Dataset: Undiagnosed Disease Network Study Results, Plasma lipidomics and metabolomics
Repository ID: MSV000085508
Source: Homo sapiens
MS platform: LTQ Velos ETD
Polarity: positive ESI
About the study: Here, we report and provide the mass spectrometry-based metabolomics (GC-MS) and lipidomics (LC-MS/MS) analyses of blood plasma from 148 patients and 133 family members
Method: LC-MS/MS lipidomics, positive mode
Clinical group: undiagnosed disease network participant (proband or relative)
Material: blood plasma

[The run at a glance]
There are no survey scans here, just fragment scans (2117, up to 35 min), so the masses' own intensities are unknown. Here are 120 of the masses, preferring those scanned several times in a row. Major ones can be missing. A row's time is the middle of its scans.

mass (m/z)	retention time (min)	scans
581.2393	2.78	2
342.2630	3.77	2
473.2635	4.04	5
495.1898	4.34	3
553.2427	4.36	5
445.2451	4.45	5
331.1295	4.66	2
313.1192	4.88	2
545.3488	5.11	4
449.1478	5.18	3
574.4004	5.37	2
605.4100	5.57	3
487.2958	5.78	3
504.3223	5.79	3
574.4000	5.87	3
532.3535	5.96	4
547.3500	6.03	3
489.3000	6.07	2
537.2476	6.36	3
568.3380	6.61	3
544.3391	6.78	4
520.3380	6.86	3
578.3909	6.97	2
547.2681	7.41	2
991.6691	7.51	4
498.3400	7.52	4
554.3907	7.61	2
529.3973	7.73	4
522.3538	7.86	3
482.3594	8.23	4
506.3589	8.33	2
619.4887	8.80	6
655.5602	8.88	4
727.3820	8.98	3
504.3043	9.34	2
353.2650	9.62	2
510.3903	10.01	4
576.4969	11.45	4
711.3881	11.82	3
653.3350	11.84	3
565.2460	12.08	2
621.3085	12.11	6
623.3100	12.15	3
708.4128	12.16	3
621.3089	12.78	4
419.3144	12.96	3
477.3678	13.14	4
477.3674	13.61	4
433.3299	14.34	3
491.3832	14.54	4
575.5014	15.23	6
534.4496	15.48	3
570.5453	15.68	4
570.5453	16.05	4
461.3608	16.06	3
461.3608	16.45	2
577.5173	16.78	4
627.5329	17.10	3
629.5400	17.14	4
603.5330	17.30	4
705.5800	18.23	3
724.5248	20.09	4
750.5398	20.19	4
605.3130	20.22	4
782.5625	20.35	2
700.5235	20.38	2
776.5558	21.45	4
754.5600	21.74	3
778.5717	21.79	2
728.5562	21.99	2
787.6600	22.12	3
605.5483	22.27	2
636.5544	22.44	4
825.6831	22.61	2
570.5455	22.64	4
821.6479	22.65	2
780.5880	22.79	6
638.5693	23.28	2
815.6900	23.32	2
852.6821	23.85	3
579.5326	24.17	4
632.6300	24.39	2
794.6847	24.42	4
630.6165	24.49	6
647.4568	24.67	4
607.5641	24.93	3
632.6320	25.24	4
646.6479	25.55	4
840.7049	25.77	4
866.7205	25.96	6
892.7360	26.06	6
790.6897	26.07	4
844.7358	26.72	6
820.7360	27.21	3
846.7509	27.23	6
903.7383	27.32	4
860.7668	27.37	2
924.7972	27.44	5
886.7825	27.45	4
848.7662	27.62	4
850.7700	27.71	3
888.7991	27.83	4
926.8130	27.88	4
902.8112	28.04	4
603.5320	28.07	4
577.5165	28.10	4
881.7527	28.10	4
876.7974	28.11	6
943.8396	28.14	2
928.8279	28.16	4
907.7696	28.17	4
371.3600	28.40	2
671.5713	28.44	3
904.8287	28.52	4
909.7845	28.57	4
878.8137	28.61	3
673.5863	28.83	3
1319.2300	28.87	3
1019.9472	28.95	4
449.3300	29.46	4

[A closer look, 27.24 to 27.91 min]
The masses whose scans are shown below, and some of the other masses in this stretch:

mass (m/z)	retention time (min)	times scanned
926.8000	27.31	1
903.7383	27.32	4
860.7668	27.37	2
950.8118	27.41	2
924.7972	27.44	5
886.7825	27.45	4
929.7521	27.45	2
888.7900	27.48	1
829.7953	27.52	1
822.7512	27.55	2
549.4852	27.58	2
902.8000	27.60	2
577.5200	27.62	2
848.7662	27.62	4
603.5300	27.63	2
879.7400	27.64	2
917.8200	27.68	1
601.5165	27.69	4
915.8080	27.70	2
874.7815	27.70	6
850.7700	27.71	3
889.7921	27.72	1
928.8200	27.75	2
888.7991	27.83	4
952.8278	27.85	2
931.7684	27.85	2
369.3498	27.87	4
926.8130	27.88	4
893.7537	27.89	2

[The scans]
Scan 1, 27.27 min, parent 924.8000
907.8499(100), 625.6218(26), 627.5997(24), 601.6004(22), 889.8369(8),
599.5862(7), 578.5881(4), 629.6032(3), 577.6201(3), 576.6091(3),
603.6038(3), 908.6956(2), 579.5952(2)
Ion formula probably C59H106NO6+. A better scan would help confirm this. Some main peaks are unassigned, so the spectrum may be mixed.

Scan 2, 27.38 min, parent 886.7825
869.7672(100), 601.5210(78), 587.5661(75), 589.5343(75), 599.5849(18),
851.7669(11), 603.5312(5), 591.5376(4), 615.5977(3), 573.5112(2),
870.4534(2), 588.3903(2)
The ion is C56H104NO6+. A better scan would help confirm this.

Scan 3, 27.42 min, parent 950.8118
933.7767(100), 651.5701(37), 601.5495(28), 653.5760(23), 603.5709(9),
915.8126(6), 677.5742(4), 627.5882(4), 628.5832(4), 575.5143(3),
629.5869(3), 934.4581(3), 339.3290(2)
Ion formula probably C61H108NO6+. A better scan would help confirm this.

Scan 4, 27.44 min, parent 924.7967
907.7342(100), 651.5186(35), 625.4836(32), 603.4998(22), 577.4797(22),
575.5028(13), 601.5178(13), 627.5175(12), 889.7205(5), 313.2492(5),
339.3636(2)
Ion formula probably C59H106NO6+. A better scan would help confirm this.

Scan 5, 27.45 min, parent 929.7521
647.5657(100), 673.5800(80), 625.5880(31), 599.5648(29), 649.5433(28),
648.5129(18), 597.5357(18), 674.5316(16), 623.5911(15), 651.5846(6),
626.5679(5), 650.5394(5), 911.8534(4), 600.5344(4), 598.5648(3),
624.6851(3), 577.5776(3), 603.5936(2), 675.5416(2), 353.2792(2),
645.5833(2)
The ion is C59H102NaO6+. A better scan would help confirm this.

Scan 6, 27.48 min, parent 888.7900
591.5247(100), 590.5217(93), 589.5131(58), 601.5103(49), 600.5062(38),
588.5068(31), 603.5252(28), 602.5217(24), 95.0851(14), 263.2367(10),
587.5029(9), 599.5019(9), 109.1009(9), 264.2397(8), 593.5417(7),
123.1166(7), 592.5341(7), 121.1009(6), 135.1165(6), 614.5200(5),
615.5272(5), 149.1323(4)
The ion is C56H104NO6+. What was isolated is the M+2 isotope of that ion.

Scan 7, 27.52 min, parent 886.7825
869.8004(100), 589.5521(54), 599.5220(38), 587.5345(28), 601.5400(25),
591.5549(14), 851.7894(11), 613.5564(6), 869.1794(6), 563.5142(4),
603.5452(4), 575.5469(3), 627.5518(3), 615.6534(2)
The ion is C56H104NO6+.

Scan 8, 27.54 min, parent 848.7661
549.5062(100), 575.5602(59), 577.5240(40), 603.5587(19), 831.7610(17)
Ion formula probably C53H102NO6+.

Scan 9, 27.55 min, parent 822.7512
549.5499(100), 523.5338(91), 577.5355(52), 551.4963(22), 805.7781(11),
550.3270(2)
Ion formula probably C51H100NO6+. A better scan would help confirm this.

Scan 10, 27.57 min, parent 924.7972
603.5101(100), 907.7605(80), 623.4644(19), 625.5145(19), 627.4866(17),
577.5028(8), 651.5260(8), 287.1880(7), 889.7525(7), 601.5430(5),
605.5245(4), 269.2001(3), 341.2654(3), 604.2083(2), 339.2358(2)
The ion is C59H106NO6+. A better scan would help confirm this. Some main peaks are unassigned, so the spectrum may be mixed.

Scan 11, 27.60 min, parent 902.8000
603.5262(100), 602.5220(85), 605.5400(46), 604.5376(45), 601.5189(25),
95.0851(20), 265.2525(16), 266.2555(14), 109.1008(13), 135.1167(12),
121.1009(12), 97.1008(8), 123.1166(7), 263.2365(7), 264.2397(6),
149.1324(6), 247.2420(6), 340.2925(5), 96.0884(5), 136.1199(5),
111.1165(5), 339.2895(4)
Small ions: 149.1324 C11H17+, 135.1167 C10H15+, 123.1166 C9H15+, 121.1009 C9H13+, 109.1008 C8H13+, 97.1008 C7H13+, 95.0851 C7H11+.

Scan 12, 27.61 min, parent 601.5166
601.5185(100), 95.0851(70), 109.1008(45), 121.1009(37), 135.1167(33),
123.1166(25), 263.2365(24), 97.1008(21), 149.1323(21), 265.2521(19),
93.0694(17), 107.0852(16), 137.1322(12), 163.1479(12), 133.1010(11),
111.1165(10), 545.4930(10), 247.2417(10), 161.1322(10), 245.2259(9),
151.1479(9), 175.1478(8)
Ion formula probably C39H69O4+.
Assigned peaks: m/z 601.5185 precursor; m/z 545.4930 C36H65O3+ loss of C3H4O; m/z 265.2521 C18H33O+; m/z 263.2365 C18H31O+; m/z 247.2417 C18H31+; m/z 245.2259 C18H29+; m/z 175.1478 C13H19+; m/z 163.1479 C12H19+; m/z 161.1322 C12H17+; m/z 151.1479 C11H19+; m/z 149.1323 C11H17+; m/z 137.1322 C10H17+; m/z 135.1167 C10H15+; m/z 133.1010 C10H13+; m/z 123.1166 C9H15+; m/z 121.1009 C9H13+; m/z 111.1165 C8H15+; m/z 109.1008 C8H13+; m/z 107.0852 C8H11+; m/z 97.1008 C7H13+; m/z 95.0851 C7H11+; m/z 93.0694 C7H9+

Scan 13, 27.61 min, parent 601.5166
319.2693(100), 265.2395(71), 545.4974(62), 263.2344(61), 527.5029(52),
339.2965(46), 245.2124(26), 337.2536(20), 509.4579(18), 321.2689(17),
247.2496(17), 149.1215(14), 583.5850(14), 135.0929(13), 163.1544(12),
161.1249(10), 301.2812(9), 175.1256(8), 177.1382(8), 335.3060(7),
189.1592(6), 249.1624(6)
Ion formula probably C39H69O4+.

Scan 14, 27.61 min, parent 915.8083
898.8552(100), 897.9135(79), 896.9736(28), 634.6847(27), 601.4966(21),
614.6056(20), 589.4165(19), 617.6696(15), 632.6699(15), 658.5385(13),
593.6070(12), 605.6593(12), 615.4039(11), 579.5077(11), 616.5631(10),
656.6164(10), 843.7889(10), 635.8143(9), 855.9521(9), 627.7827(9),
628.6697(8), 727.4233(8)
Ion formula probably C57H107N2O6+. Another ion of the same compound would help confirm this.

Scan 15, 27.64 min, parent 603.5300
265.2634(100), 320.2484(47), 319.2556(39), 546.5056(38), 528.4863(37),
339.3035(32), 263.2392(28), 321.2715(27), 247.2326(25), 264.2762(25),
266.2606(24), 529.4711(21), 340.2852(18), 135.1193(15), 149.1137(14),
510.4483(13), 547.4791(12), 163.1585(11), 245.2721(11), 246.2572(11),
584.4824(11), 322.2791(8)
The ion is C39H71O4+. A better scan would help confirm this.

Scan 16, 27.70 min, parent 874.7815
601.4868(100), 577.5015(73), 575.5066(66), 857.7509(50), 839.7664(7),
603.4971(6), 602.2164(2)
Ion formula probably C55H104NO6+.

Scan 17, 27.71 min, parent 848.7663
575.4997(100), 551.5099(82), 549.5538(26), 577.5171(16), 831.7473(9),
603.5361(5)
The ion is C53H102NO6+.

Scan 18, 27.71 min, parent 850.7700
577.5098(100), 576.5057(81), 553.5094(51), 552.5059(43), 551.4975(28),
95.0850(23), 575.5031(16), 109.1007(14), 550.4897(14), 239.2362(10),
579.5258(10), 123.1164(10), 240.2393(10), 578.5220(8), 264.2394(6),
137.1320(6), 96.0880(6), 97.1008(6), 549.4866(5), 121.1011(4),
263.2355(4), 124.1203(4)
Small ions: 137.1320 C10H17+, 123.1164 C9H15+, 109.1007 C8H13+, 97.1008 C7H13+, 95.0850 C7H11+.

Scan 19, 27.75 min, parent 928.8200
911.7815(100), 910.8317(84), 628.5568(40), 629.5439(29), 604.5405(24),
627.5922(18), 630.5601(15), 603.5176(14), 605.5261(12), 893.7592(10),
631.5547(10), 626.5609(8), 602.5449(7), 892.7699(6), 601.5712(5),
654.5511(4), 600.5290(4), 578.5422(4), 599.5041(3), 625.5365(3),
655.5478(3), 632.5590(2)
Ion formula probably C59H108NO6+. What was isolated is the M+2 isotope of that ion.

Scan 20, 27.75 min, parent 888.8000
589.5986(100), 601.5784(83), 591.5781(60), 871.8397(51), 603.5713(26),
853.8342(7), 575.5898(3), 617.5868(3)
Ion formula probably C56H106NO6+.

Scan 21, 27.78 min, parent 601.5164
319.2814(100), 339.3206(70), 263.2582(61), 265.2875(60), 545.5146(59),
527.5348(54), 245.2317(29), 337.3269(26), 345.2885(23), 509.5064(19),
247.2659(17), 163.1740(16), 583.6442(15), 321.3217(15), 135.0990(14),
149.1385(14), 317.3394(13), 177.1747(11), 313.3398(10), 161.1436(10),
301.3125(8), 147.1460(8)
Ion formula probably C39H69O4+.

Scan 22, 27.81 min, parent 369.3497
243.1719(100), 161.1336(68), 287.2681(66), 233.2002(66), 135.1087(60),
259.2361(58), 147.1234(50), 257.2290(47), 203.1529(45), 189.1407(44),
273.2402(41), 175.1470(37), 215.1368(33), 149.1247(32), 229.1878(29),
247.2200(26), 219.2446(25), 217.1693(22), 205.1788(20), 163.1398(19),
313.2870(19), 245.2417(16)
The ion is C27H45+. A better scan would help confirm this. Some main peaks are unassigned, so the spectrum may be mixed.

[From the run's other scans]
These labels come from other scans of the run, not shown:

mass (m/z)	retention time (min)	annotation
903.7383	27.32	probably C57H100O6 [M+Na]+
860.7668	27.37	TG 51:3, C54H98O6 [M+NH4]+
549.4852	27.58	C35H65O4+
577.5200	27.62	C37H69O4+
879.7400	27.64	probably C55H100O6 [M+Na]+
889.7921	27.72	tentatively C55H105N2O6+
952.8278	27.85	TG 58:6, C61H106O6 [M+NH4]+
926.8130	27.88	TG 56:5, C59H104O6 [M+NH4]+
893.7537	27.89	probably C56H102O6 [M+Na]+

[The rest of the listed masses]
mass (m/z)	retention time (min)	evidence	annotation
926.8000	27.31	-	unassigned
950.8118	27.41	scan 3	tentatively C61H108NO6+
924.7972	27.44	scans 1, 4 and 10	tentatively C59H106NO6+ (the spectrum may be mixed)
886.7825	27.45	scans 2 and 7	probably C56H104NO6+
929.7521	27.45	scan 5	probably C59H102NaO6+
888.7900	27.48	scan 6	perhaps an isotope peak of C56H104NO6+
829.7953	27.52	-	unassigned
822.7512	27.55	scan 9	tentatively C51H100NO6+
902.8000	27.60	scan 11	unassigned
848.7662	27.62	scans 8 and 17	tentatively C53H102NO6+
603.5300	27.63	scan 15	probably C39H71O4+
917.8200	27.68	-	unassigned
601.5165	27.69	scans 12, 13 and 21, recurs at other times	tentatively C39H69O4+ (perhaps background, or a peak's tail)
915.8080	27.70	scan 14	tentatively C57H107N2O6+
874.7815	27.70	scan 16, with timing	probably [M+NH4]+ of the molecule that gives 879.7400 (C55H100O6)
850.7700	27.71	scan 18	unassigned
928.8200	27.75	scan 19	perhaps an isotope peak of C59H108NO6+
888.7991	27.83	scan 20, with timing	probably [M+NH4]+ of the molecule that gives 893.7537 (C56H102O6)
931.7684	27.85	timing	probably [M+Na]+ of the molecule that gives 926.8130 (TG 56:5)
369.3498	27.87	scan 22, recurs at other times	probably C27H45+ (the spectrum may be mixed) (perhaps background, or a peak's tail)

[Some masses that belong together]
- At 27.64 min, 2 masses probably come from one molecule, C55H100O6: 879.7400 [M+Na]+ and 874.7815 [M+NH4]+.
- At 27.88 min, 2 masses probably come from one molecule, TG 56:5 (C59H104O6): 926.8130 [M+NH4]+ and 931.7684 [M+Na]+.
- At 27.89 min, 2 masses probably come from one molecule, C56H102O6: 893.7537 [M+Na]+ and 888.7991 [M+NH4]+.